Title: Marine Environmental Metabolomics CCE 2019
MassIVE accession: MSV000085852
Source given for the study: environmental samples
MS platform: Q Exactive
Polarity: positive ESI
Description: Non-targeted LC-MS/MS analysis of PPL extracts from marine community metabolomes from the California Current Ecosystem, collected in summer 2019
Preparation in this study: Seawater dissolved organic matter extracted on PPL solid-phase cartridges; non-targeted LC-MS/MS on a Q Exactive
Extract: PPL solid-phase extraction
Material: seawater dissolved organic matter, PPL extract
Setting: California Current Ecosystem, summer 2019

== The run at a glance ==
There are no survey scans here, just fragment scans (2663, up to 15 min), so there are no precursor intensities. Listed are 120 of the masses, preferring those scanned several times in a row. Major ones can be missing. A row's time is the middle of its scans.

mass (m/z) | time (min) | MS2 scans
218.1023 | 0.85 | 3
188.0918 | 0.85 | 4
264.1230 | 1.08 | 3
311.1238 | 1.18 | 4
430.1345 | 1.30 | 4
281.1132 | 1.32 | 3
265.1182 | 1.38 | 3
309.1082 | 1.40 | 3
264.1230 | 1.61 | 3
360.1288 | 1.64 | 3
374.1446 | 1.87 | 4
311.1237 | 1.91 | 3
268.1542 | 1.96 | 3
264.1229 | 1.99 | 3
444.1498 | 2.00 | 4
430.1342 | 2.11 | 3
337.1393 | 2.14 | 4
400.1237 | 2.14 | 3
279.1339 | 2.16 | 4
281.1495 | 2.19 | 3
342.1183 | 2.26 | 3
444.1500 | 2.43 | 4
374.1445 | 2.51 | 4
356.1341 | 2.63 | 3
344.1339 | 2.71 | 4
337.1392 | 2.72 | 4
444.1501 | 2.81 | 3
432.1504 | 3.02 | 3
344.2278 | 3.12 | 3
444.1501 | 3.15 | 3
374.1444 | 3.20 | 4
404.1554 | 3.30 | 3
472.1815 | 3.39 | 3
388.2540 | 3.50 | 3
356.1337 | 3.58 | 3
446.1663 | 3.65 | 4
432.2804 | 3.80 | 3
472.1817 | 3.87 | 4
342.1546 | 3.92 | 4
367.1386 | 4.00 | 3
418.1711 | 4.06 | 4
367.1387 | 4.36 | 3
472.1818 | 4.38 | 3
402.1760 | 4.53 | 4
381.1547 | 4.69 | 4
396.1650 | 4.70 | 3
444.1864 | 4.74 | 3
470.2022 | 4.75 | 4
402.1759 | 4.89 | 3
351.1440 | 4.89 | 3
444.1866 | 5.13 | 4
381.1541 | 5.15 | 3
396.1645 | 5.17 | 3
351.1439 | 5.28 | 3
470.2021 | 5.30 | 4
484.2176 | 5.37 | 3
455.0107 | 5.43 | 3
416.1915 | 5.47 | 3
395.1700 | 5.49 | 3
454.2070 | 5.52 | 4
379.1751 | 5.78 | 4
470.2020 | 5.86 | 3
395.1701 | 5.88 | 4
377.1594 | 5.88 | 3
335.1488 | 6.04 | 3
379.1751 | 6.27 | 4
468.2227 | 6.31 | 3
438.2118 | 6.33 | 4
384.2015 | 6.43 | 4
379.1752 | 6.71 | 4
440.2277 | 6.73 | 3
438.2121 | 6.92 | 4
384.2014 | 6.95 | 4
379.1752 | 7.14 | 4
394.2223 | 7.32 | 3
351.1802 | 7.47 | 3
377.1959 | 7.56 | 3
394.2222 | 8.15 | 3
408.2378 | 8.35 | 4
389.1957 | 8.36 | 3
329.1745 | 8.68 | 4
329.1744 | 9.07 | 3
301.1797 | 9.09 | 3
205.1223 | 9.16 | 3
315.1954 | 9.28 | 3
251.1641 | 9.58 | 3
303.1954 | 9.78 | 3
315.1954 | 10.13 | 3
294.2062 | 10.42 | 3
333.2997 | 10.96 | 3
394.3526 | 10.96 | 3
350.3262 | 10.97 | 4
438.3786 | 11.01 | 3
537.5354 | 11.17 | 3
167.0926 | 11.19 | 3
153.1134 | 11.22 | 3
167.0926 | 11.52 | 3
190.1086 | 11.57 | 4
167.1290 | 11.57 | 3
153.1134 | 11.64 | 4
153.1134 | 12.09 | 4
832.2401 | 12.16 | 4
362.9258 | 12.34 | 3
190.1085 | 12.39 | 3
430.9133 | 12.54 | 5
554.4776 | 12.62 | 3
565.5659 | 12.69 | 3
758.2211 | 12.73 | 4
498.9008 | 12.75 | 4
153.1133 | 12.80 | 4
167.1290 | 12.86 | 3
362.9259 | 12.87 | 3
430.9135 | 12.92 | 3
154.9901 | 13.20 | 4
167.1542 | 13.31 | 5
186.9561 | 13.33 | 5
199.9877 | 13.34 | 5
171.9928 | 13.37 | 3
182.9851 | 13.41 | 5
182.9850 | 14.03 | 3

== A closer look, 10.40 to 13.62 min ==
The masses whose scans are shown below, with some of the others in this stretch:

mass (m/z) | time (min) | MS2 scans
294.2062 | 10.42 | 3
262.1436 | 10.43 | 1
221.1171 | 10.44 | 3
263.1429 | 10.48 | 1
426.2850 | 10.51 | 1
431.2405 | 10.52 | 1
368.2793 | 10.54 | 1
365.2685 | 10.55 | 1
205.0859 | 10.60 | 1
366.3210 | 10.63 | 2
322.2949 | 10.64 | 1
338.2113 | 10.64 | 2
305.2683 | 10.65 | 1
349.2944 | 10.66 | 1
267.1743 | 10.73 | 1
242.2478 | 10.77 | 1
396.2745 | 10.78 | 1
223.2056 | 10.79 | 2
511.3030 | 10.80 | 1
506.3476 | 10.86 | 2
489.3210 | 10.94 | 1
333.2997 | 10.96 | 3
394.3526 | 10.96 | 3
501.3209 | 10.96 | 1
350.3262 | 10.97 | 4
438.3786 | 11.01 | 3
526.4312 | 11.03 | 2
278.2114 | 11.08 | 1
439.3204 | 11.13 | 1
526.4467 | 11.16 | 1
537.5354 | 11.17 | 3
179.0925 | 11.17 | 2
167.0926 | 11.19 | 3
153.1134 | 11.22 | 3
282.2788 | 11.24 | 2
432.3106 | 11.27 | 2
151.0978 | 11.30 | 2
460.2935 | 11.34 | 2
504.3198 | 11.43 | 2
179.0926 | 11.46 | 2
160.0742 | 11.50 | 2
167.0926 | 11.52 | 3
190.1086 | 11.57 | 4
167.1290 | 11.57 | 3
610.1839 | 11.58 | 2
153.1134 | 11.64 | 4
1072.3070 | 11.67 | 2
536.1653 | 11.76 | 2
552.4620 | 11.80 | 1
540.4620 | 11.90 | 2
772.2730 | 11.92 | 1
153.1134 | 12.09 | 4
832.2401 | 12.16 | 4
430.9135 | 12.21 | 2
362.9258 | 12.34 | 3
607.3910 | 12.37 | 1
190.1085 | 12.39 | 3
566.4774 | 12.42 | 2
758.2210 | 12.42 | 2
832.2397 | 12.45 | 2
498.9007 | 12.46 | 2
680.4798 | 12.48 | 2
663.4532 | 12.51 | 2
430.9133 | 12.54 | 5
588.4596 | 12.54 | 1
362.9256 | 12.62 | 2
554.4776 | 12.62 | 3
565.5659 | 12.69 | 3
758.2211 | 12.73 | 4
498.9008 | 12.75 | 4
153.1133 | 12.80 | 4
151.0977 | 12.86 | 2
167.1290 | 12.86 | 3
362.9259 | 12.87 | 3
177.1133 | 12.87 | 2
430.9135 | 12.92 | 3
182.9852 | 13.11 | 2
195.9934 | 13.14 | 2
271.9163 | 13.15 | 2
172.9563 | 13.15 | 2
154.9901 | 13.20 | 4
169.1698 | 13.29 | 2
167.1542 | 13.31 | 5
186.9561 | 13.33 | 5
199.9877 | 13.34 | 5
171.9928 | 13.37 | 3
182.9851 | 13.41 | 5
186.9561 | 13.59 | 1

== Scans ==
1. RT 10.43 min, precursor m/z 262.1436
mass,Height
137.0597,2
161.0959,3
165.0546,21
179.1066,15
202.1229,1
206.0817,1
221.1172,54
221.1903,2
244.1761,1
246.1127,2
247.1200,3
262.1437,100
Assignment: The ion is C15H20NO3+.
Assigned peaks: 262.1437 C15H20NO3+ precursor; 221.1172 C13H17O3+ (C2H3N lost); 179.1066 C11H15O2+ (C4H5NO lost); 165.0546 C9H9O3+ (C6H11N lost); 161.0959 C11H13O+

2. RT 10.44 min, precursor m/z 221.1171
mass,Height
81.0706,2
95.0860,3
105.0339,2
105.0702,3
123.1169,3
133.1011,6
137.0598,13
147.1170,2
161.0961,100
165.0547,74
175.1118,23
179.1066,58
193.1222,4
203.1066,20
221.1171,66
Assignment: The ion is C13H17O3+.
Assigned peaks: 221.1171 C13H17O3+ precursor; 203.1066 C13H15O2+ (H2O lost); 193.1222 C12H17O2+ (CO lost); 179.1066 C11H15O2+ (C2H2O lost); 175.1118 C12H15O+ (CH2O2 lost); 165.0547 C9H9O3+ (C4H8 lost); 161.0961 C11H13O+ (C2H4O2 lost); 137.0598 C8H9O2+ (C5H8O lost)

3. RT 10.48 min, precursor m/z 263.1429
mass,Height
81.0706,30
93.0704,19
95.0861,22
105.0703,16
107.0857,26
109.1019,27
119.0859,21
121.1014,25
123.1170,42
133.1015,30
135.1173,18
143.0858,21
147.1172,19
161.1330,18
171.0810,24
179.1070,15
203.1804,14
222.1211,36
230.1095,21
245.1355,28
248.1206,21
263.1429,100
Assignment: Tentative composition C19H19O+.
Assigned peaks: 263.1429 C19H19O+ precursor; 248.1206 C18H16O+•; 230.1095 C18H14+•; 171.0810 C12H11O+ (C7H8 lost); 147.1172 C11H15+; 143.0858 C11H11+; 121.1014 C9H13+; 119.0859 C9H11+; 109.1019 C8H13+; 107.0857 C8H11+; 105.0703 C8H9+; 95.0861 C7H11+; 93.0704 C7H9+; 81.0706 C6H9+

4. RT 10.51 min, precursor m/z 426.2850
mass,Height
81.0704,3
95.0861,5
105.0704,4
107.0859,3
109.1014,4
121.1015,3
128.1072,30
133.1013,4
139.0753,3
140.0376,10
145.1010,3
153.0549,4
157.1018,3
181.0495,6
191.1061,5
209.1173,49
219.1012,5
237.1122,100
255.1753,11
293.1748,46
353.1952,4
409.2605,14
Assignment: The ion is C23H40NO6+.
Assigned peaks: 409.2605 C23H37O6+ (NH3 lost); 293.1748 C17H25O4+; 237.1122 C13H17O4+; 209.1173 C12H17O3+; 181.0495 C9H9O4+; 153.0549 C8H9O3+; 109.1014 C8H13+; 95.0861 C7H11+

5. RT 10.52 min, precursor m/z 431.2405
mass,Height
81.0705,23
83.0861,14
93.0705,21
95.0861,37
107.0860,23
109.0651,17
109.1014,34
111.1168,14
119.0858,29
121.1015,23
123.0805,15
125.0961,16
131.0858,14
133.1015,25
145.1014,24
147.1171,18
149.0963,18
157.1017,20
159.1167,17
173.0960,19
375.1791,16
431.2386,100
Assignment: Mass differences fit C4H8 to 375.1791. Small ions: 149.0963 C10H13O+, 147.1171 C11H15+, 131.0858 C10H11+, 125.0961 C8H13O+, 123.0805 C8H11O+, 121.1015 C9H13+, 119.0858 C9H11+, 111.1168 C8H15+, 109.1014 C8H13+, 109.0651 C7H9O+, 107.0860 C8H11+, 95.0861 C7H11+, 93.0705 C7H9+, 83.0861 C6H11+, 81.0705 C6H9+. Tentative formulas, best first: C23H36NaO6+ 0.10. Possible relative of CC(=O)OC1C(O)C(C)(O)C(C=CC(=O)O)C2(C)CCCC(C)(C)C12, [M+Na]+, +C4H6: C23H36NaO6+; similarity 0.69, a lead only.

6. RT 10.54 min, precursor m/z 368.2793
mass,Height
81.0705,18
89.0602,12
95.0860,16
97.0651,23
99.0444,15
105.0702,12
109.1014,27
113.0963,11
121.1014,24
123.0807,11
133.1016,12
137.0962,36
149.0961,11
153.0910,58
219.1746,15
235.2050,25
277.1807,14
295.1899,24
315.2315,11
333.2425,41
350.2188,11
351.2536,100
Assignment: Likely formula C21H34O4 ([M+NH4]+, ion C21H38NO4+).
Assigned peaks: 351.2536 C21H35O4+ (NH3 lost); 333.2425 C21H33O3+ (H2O + NH3 lost); 219.1746 C15H23O+; 153.0910 C9H13O2+; 149.0961 C10H13O+; 137.0962 C9H13O+; 123.0807 C8H11O+; 121.1014 C9H13+; 113.0963 C7H13O+; 109.1014 C8H13+; 105.0702 C8H9+; 99.0444 C5H7O2+; 97.0651 C6H9O+; 95.0860 C7H11+; 81.0705 C6H9+

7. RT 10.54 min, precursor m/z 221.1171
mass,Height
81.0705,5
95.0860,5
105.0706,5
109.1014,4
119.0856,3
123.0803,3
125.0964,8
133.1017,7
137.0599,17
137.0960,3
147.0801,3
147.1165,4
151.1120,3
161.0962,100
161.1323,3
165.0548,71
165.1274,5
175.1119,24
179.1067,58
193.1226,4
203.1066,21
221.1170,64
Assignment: The ion is C13H17O3+.
Assigned peaks: 221.1170 C13H17O3+ precursor; 203.1066 C13H15O2+ (H2O lost); 193.1226 C12H17O2+ (CO lost); 179.1067 C11H15O2+ (C2H2O lost); 175.1119 C12H15O+ (CH2O2 lost); 165.1274 C11H17O+ (C2O2 lost); 165.0548 C9H9O3+ (C4H8 lost); 161.0962 C11H13O+ (C2H4O2 lost); 137.0599 C8H9O2+ (C5H8O lost); 125.0964 C8H13O+ (C5H4O2 lost); 105.0706 C8H9+; 95.0860 C7H11+; 81.0705 C6H9+

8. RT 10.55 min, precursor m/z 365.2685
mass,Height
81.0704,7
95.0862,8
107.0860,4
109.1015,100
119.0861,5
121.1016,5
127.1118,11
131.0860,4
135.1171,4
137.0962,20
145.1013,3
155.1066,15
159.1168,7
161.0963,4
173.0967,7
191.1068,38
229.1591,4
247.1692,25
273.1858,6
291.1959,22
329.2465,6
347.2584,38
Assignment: The ion is C22H37O4+.
Assigned peaks: 347.2584 C22H35O3+ (H2O lost); 291.1959 C18H27O3+ (C4H10O lost); 247.1692 C16H23O2+; 191.1068 C12H15O2+; 159.1168 C12H15+; 155.1066 C9H15O2+; 137.0962 C9H13O+; 131.0860 C10H11+; 127.1118 C8H15O+; 121.1016 C9H13+; 119.0861 C9H11+; 109.1015 C8H13+; 107.0860 C8H11+; 95.0862 C7H11+; 81.0704 C6H9+

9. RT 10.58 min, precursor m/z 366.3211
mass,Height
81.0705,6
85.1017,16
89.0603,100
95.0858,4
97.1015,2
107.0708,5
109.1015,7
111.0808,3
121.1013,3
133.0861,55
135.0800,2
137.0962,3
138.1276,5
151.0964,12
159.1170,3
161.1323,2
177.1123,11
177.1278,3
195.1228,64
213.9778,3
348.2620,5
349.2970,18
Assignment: Likely formula C19H40O5 ([M+NH4]+, ion C19H44NO5+).
Candidates for C19H40O5 [M+NH4]+, with the chance of each: 2-[2-[2-(2-undecoxyethoxy)ethoxy]ethoxy]ethanol, CCCCCCCCCCCOCCOCCOCCOCCO 49%; not listed 51%
Assigned peaks: 195.1228 C8H19O5+; 151.0964 C6H15O4+; 109.1015 C8H13+; 107.0708 C4H11O3+; 85.1017 C6H13+; 81.0705 C6H9+

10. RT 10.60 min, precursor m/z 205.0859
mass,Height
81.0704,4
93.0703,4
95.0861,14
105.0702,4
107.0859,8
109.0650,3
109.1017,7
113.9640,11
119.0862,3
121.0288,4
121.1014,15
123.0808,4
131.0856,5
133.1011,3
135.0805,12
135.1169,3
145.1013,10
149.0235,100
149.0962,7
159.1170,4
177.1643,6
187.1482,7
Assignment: [M+H-H2O]+ of C12H14O4; probably Monobutyl phthalate, CCCCOC(=O)c1ccccc1C(=O)O or a near isomer.
Candidates for C12H14O4 [M+H-H2O]+, with the chance of each: Monobutyl phthalate, CCCCOC(=O)c1ccccc1C(=O)O 45%; Diethyl phthalate, CCOC(=O)c1ccccc1C(=O)OCC 14%; tert-Butyl hydrogen phthalate, CC(C)(C)OC(=O)c1ccccc1C(=O)O 4%; not listed 37%
Assigned peaks: 149.0962 C10H13O+ (C2O2 lost); 149.0235 C8H5O3+ (C4H8 lost); 135.0805 C9H11O+ (C3H2O2 lost); 131.0856 C10H11+ (C2H2O3 lost); 121.1014 C9H13+ (C3O3 lost); 121.0288 C7H5O2+ (C5H8O lost); 107.0859 C8H11+ (C4H2O3 lost); 93.0703 C7H9+

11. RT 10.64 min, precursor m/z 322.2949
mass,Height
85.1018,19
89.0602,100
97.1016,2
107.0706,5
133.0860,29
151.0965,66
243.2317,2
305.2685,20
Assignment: [M+NH4]+ of C17H36O4; a weak lead is 2-[2-(2-undecoxyethoxy)ethoxy]ethanol, CCCCCCCCCCCOCCOCCOCCO or something close to it.
Assigned peaks: 305.2685 C17H37O4+ (NH3 lost); 151.0965 C6H15O4+; 107.0706 C4H11O3+; 85.1018 C6H13+

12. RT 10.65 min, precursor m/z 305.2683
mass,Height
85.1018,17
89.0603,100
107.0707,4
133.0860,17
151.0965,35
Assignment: Elutes with scan 11, and together they fit one molecule, C17H36O4, as [M+NH4]+ there and [M+H]+ here. So this ion is probably C17H37O4+.
Assigned peaks: 151.0965 C6H15O4+; 107.0707 C4H11O3+; 85.1018 C6H13+

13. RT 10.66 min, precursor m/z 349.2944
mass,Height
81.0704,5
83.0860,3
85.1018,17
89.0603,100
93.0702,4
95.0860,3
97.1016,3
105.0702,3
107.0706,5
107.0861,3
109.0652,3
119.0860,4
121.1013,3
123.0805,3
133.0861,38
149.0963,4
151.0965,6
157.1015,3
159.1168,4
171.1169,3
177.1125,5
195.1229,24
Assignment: Appears at about the same time as scan 9, and together they fit one molecule, C19H40O5, as [M+NH4]+ there and [M+H]+ here. [M+H]+ of C19H40O5; a weak lead is 2-[2-[2-(2-undecoxyethoxy)ethoxy]ethoxy]ethanol, CCCCCCCCCCCOCCOCCOCCOCCO or something close to it.
Assigned peaks: 195.1229 C8H19O5+; 159.1168 C12H15+; 151.0965 C6H15O4+; 107.0706 C4H11O3+; 85.1018 C6H13+; 81.0704 C6H9+

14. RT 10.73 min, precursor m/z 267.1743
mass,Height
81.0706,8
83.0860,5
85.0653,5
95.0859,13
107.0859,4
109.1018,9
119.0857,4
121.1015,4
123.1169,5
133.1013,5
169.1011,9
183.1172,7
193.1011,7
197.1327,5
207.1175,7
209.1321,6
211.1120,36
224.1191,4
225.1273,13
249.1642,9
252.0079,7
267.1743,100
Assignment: The ion is C19H23O+.
Assigned peaks: 267.1743 C19H23O+ precursor; 249.1642 C19H21+ (H2O lost); 225.1273 C16H17O+ (C3H6 lost); 211.1120 C15H15O+ (C4H8 lost); 209.1321 C16H17+ (C3H6O lost); 207.1175 C16H15+ (C3H8O lost); 197.1327 C15H17+ (C4H6O lost); 193.1011 C15H13+ (C4H10O lost); 183.1172 C14H15+ (C5H8O lost); 169.1011 C13H13+ (C6H10O lost); 123.1169 C9H15+; 121.1015 C9H13+; 119.0857 C9H11+; 109.1018 C8H13+; 107.0859 C8H11+; 95.0859 C7H11+; 85.0653 C5H9O+; 83.0860 C6H11+; 81.0706 C6H9+

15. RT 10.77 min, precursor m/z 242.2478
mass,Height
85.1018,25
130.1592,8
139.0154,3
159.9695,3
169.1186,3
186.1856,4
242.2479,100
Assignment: Likely formula C15H31NO ([M+H]+, ion C15H32NO+).
Assigned peaks: 242.2479 C15H32NO+ precursor; 186.1856 C11H24NO+ (C4H8 lost); 130.1592 C8H20N+; 85.1018 C6H13+

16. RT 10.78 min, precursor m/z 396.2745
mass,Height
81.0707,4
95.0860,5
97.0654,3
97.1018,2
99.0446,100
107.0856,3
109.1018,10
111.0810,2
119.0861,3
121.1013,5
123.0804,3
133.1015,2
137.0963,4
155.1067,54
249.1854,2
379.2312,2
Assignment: Tentative composition C22H38NO5+.
Assigned peaks: 155.1067 C9H15O2+; 121.1013 C9H13+; 109.1018 C8H13+; 99.0446 C5H7O2+; 95.0860 C7H11+; 81.0707 C6H9+

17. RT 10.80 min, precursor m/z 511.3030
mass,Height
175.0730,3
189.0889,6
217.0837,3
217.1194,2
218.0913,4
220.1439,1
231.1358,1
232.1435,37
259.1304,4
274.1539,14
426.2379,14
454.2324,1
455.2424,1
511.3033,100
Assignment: Likely formula C29H44O6 ([M+Na]+, ion C29H44NaO6+). Another ion of the same compound would help confirm this.
Assigned peaks: 511.3033 C29H44NaO6+ precursor; 426.2379 C24H35NaO5+•; 274.1539 C15H23NaO3+•; 259.1304 C14H20NaO3+; 218.0913 C11H15NaO3+•; 217.0837 C11H14NaO3+; 189.0889 C10H14NaO2+; 175.0730 C9H12NaO2+

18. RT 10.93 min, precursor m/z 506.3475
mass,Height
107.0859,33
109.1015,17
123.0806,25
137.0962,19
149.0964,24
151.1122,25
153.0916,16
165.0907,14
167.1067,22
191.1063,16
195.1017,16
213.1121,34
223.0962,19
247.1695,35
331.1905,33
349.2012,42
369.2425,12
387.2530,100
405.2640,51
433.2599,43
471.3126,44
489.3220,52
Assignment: Appears at about the same time as scan 17, and together they fit one molecule, C29H44O6, as [M+Na]+ there and [M+NH4]+ here. So this ion is probably C29H48NO6+.
Assigned peaks: 489.3220 C29H45O6+ (NH3 lost); 471.3126 C29H43O5+ (H2O + NH3 lost); 433.2599 C25H37O6+ (C4H11N lost); 405.2640 C24H37O5+; 387.2530 C24H35O4+; 349.2012 C20H29O5+; 331.1905 C20H27O4+; 247.1695 C16H23O2+; 223.0962 C12H15O4+; 213.1121 C11H17O4+; 195.1017 C11H15O3+; 191.1063 C12H15O2+; 167.1067 C10H15O2+; 165.0907 C10H13O2+; 153.0916 C9H13O2+; 151.1122 C10H15O+; 149.0964 C10H13O+; 137.0962 C9H13O+; 123.0806 C8H11O+; 109.1015 C8H13+; 107.0859 C8H11+

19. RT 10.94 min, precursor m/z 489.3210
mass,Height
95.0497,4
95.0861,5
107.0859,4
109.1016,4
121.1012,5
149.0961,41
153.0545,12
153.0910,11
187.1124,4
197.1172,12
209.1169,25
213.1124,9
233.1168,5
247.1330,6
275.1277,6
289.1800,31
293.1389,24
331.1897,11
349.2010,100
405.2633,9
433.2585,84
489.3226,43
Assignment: Tentative composition C29H45O6+.
Assigned peaks: 489.3226 C29H45O6+ precursor; 433.2585 C25H37O6+ (C4H8 lost); 349.2010 C20H29O5+; 293.1389 C16H21O5+; 289.1800 C18H25O3+; 275.1277 C16H19O4+; 247.1330 C15H19O3+; 213.1124 C11H17O4+; 209.1169 C12H17O3+; 197.1172 C11H17O3+; 153.0910 C9H13O2+; 153.0545 C8H9O3+; 149.0961 C10H13O+; 121.1012 C9H13+; 109.1016 C8H13+; 107.0859 C8H11+; 95.0861 C7H11+

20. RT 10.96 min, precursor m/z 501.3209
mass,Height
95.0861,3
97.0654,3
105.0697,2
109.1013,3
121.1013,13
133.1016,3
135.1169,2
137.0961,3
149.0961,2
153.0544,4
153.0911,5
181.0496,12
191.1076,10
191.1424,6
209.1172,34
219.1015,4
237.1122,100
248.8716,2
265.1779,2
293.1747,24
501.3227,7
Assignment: The ion is C30H45O6+.
Assigned peaks: 501.3227 C30H45O6+ precursor; 293.1747 C17H25O4+; 237.1122 C13H17O4+; 219.1015 C13H15O3+; 209.1172 C12H17O3+; 191.1076 C12H15O2+; 181.0496 C9H9O4+; 153.0911 C9H13O2+; 153.0544 C8H9O3+; 121.1013 C9H13+

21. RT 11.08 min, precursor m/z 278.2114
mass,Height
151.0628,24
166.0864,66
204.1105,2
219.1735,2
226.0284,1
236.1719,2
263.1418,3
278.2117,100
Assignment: Best structure, with high confidence: 2-Ethylhexyl 4-(dimethylamino)benzoate, CCCCC(CC)COC(=O)c1ccc(N(C)C)cc1 (C17H27NO2, [M+H]+). Likely class: Benzene and substituted derivatives.
Candidates for C17H27NO2 [M+H]+, with the chance of each: 2-Ethylhexyl 4-(dimethylamino)benzoate, CCCCC(CC)COC(=O)c1ccc(N(C)C)cc1 91%; not listed 9%
Assigned peaks: 278.2117 C17H28NO2+ precursor; 166.0864 C9H12NO2+ from *OC(=O)c1ccc(N(C)C)cc1; 151.0628 C8H9NO2+•

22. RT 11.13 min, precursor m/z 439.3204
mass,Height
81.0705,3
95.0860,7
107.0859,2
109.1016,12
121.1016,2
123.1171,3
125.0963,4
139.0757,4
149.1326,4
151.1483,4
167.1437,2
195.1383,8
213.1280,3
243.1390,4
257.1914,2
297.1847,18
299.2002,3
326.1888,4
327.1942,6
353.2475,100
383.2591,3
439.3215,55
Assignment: The ion is C29H43O3+.
Assigned peaks: 439.3215 C29H43O3+ precursor; 353.2475 C24H33O2+ (C5H10O lost); 243.1390 C16H19O2+; 195.1383 C12H19O2+; 139.0757 C8H11O2+; 125.0963 C8H13O+; 109.1016 C8H13+; 95.0860 C7H11+

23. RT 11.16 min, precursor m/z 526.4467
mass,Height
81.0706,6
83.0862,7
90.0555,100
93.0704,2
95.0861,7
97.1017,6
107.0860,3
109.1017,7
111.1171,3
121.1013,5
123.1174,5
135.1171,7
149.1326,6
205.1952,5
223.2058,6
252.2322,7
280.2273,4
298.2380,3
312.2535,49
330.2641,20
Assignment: The ion is C31H60NO5+. Likely class: Carboxylic acids and derivatives.
Assigned peaks: 330.2641 C18H36NO4+; 312.2535 C18H34NO3+; 252.2322 C16H30NO+; 223.2058 C15H27O+; 205.1952 C15H25+; 149.1326 C11H17+; 135.1171 C10H15+; 123.1174 C9H15+; 121.1013 C9H13+; 109.1017 C8H13+; 97.1017 C7H13+; 95.0861 C7H11+; 90.0555 C3H8NO2+; 83.0862 C6H11+; 81.0706 C6H9+

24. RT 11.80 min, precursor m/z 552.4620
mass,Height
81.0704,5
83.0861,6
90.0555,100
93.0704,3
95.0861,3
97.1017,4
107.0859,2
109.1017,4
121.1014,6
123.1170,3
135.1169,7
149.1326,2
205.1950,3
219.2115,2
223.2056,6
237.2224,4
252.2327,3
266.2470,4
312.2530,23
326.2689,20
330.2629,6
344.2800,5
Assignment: Likely formula C33H61NO5 ([M+H]+, ion C33H62NO5+).
Candidates for C33H61NO5 [M+H]+, with the chance of each: COC(=O)CNC(=O)CC(CCCCCCCCCCC(C)C)OC(=O)CCC=CCCCCCCC(C)C (in silico) 10%; COC(=O)CNC(=O)CC(CCCCCCCCCC(C)C)OC(=O)CCC=CCCCCCCCC(C)C (in silico) 3%; not listed 87%
Assigned peaks: 344.2800 C19H38NO4+; 326.2689 C19H36NO3+; 223.2056 C15H27O+; 135.1169 C10H15+; 121.1014 C9H13+; 97.1017 C7H13+; 90.0555 C3H8NO2+; 83.0861 C6H11+; 81.0704 C6H9+

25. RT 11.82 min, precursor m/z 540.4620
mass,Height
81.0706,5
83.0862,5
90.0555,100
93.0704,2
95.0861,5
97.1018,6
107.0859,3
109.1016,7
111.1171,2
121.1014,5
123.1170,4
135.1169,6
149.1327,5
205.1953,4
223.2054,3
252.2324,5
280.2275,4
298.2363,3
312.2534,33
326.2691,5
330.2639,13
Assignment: The ion is C32H62NO5+.
Assigned peaks: 330.2639 C18H36NO4+; 326.2691 C19H36NO3+; 312.2534 C18H34NO3+; 280.2275 C17H30NO2+; 252.2324 C16H30NO+; 205.1953 C15H25+; 149.1327 C11H17+; 135.1169 C10H15+; 123.1170 C9H15+; 121.1014 C9H13+; 109.1016 C8H13+; 97.1018 C7H13+; 95.0861 C7H11+; 90.0555 C3H8NO2+; 83.0862 C6H11+; 81.0706 C6H9+

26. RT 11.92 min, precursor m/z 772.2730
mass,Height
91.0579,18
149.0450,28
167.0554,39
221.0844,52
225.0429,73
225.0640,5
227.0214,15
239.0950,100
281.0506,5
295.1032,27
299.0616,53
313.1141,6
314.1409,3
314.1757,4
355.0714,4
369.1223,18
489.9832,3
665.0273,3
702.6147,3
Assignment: Reads as siloxane background ion.

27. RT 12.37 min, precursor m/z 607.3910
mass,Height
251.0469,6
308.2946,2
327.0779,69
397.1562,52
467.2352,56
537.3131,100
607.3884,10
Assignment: Likely formula C38H55O4P ([M+H]+, ion C38H56O4P+).
Candidates for C38H55O4P [M+H]+, with the chance of each: CCC(C)(C)c1ccc(OP(=O)(Oc2ccccc2)Oc2ccc(C(C)(C)CC)cc2C(C)(C)CC)c(C(C)(C)CC)c1 (in silico) 11%; CCC(C)(C)c1ccc(OP(=O)(Oc2ccc(C(C)(C)CC)cc2)Oc2ccc(C(C)(C)CC)cc2C(C)(C)CC)cc1 (in silico) 5%; not listed 84%
Assigned peaks: 607.3884 C38H56O4P+ precursor; 537.3131 C33H46O4P+ (C5H10 lost); 467.2352 C28H36O4P+; 397.1562 C23H26O4P+; 251.0469 C12H12O4P+

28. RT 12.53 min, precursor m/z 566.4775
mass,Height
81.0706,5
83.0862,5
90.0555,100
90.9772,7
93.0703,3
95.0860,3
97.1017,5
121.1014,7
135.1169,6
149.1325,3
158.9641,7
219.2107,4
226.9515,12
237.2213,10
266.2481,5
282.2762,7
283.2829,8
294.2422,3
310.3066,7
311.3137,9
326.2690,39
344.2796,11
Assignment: Likely formula C34H63NO5 ([M+H]+, ion C34H64NO5+). Likely class: Carboxylic acids and derivatives.
Candidates for C34H63NO5 [M+H]+, with the chance of each: COC(=O)CNC(=O)CC(CCCCCCCCCCC(C)C)OC(=O)CCC=CCCCCCCCC(C)C (in silico) 14%; not listed 86%
Assigned peaks: 344.2796 C19H38NO4+; 326.2690 C19H36NO3+; 266.2481 C17H32NO+; 237.2213 C16H29O+; 219.2107 C16H27+; 135.1169 C10H15+; 121.1014 C9H13+; 97.1017 C7H13+; 90.0555 C3H8NO2+; 83.0862 C6H11+; 81.0706 C6H9+

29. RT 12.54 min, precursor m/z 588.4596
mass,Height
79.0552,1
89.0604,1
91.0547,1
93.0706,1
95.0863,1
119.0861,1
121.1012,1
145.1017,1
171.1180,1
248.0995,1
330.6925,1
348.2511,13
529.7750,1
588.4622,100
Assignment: Tentative composition C34H63NNaO5+. A better scan would help confirm this.
Candidates for C34H63NO5 [M+Na]+, with the chance of each: CC(C)CCCCCCCC=CCCC(=O)OC(CCCCCCCCCCCC(C)C)CC(=O)NCC(=O)O 27%; not listed 73%
Assigned peaks: 588.4622 C34H63NNaO5+ precursor; 348.2511 C19H35NNaO3+; 171.1180 C13H15+; 121.1012 C9H13+; 119.0861 C9H11+; 95.0863 C7H11+; 93.0706 C7H9+; 91.0547 C7H7+; 79.0552 C6H7+

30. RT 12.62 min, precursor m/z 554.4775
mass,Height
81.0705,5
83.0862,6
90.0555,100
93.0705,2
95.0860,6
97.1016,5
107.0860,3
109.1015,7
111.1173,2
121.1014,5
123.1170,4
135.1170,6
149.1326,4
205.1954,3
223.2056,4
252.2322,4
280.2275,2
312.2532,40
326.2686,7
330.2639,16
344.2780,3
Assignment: The ion is C33H64NO5+.
Assigned peaks: 330.2639 C18H36NO4+; 312.2532 C18H34NO3+; 149.1326 C11H17+; 135.1170 C10H15+; 121.1014 C9H13+; 109.1015 C8H13+; 97.1016 C7H13+; 95.0860 C7H11+; 90.0555 C3H8NO2+; 83.0862 C6H11+; 81.0705 C6H9+

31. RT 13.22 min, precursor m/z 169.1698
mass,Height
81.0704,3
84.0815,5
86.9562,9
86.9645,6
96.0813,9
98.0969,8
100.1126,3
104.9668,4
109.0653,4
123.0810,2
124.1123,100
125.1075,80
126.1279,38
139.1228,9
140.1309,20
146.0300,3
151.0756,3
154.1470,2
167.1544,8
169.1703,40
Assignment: Likely formula C10H20N2 ([M+H]+, ion C10H21N2+).
Assigned peaks: 169.1703 C10H21N2+ precursor; 139.1228 C8H15N2+ (C2H6 lost); 126.1279 C8H16N+ (C2H5N lost); 125.1075 C7H13N2+ (C3H8 lost); 124.1123 C8H14N+ (C2H7N lost); 98.0969 C6H12N+ (C4H9N lost); 96.0813 C6H10N+ (C4H11N lost); 84.0815 C5H10N+ (C5H11N lost)

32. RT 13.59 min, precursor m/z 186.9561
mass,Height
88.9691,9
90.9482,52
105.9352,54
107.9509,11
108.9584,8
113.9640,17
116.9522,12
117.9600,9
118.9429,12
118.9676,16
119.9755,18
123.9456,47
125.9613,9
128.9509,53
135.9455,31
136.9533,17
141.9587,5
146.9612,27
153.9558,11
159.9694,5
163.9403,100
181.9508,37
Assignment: Reads as inorganic or metal-containing ion.

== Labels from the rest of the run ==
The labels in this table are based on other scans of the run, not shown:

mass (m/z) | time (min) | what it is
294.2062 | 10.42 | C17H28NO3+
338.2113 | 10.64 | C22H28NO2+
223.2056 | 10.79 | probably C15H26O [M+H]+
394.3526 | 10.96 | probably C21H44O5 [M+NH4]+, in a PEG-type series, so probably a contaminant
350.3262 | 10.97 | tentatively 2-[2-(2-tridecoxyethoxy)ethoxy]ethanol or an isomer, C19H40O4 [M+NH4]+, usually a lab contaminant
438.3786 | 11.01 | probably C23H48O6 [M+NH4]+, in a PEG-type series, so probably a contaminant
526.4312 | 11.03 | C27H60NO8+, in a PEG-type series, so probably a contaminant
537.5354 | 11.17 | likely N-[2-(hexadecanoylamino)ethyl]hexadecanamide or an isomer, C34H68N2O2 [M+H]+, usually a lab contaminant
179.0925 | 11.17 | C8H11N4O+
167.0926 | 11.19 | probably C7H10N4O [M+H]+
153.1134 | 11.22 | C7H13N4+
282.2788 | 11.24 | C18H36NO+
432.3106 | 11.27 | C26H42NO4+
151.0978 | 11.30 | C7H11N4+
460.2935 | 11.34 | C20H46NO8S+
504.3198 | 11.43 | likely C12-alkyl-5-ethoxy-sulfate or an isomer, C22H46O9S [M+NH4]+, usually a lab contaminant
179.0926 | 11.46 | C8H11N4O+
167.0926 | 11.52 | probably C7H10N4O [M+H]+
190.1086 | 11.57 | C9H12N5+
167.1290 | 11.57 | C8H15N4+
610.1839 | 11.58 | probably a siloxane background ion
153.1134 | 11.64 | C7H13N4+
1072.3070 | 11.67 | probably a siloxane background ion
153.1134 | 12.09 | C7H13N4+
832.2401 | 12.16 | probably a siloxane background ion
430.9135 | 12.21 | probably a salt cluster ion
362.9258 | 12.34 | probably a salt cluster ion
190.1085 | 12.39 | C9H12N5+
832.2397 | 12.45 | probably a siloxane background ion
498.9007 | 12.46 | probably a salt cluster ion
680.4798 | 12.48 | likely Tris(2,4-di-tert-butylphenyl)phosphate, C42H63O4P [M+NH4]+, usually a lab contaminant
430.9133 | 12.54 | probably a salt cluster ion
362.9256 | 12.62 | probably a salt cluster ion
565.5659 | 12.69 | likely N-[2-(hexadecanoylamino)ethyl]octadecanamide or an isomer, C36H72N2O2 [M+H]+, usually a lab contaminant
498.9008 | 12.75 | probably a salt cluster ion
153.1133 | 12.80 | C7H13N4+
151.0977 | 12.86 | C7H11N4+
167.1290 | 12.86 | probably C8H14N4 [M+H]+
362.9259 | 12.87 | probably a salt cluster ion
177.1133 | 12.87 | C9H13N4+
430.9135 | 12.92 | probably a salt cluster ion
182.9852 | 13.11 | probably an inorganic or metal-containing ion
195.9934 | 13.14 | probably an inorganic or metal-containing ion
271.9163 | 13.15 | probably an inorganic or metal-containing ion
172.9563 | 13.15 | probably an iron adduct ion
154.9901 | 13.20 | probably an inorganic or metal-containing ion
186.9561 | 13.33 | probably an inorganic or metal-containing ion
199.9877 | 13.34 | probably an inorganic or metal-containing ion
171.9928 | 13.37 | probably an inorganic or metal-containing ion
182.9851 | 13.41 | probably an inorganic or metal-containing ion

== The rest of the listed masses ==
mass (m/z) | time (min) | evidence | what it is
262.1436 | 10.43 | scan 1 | C15H20NO3+
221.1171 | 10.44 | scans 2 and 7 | C13H17O3+
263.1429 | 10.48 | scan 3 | tentatively C19H19O+
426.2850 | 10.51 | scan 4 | C23H40NO6+
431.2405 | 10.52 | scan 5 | no label
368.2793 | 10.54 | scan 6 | probably C21H34O4 [M+NH4]+
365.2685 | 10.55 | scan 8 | C22H37O4+
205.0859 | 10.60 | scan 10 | likely Monobutyl phthalate or an isomer, C12H14O4 [M+H-H2O]+, usually a lab contaminant
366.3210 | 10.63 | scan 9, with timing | probably [M+NH4]+ of the molecule that gives 349.2944 (C19H40O5), usually a lab contaminant
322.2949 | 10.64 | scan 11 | tentatively 2-[2-(2-undecoxyethoxy)ethoxy]ethanol or an isomer, C17H36O4 [M+NH4]+, usually a lab contaminant
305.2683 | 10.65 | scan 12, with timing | probably [M+H]+ of the molecule that gives 322.2949 (tentatively 2-[2-(2-undecoxyethoxy)ethoxy]ethanol or an isomer), usually a lab contaminant
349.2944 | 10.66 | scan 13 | tentatively 2-[2-[2-(2-undecoxyethoxy)ethoxy]ethoxy]ethanol or an isomer, C19H40O5 [M+H]+, usually a lab contaminant
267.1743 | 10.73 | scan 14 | C19H23O+
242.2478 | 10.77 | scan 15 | probably C15H31NO [M+H]+
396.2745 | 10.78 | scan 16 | tentatively C22H38NO5+
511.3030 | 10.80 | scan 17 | probably C29H44O6 [M+Na]+
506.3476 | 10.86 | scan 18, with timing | probably [M+NH4]+ of the molecule that gives 511.3030 (C29H44O6)
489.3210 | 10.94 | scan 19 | tentatively C29H45O6+
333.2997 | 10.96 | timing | probably [M+H]+ of the molecule that gives 350.3262 (tentatively 2-[2-(2-tridecoxyethoxy)ethoxy]ethanol or an isomer), usually a lab contaminant
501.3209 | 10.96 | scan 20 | C30H45O6+
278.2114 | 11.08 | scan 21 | 2-Ethylhexyl 4-(dimethylamino)benzoate, C17H27NO2 [M+H]+
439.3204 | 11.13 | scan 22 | C29H43O3+
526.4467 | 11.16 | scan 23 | C31H60NO5+
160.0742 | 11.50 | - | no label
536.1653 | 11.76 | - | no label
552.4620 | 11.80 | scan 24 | probably C33H61NO5 [M+H]+
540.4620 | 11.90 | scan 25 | C32H62NO5+
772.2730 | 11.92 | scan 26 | probably a siloxane background ion
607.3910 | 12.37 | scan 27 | probably C38H55O4P [M+H]+
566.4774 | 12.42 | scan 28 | probably C34H63NO5 [M+H]+
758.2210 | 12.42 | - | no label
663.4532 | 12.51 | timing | probably [M+H]+ of the molecule that gives 680.4798 (likely Tris(2,4-di-tert-butylphenyl)phosphate), usually a lab contaminant
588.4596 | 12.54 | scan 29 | tentatively C34H63NNaO5+
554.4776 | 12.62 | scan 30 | C33H64NO5+
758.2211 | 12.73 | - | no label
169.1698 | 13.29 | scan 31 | probably C10H20N2 [M+H]+
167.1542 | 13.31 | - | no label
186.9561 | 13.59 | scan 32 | probably an inorganic or metal-containing ion

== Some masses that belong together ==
- At 10.64 min, 2 masses probably come from one molecule, tentatively 2-[2-(2-undecoxyethoxy)ethoxy]ethanol or an isomer (C17H36O4), usually a lab contaminant: 322.2949 [M+NH4]+ and 305.2683 [M+H]+.
- At 10.66 min, 2 masses probably come from one molecule, tentatively 2-[2-[2-(2-undecoxyethoxy)ethoxy]ethoxy]ethanol or an isomer (C19H40O5), usually a lab contaminant: 349.2944 [M+H]+ and 366.3210 [M+NH4]+.
- At 10.80 min, 2 masses probably come from one molecule, C29H44O6: 511.3030 [M+Na]+ and 506.3476 [M+NH4]+.
- At 10.97 min, 2 masses probably come from one molecule, tentatively 2-[2-(2-tridecoxyethoxy)ethoxy]ethanol or an isomer (C19H40O4), usually a lab contaminant: 350.3262 [M+NH4]+ and 333.2997 [M+H]+.
- At 12.48 min, 2 masses probably come from one molecule, likely Tris(2,4-di-tert-butylphenyl)phosphate (C42H63O4P), usually a lab contaminant: 680.4798 [M+NH4]+ and 663.4532 [M+H]+.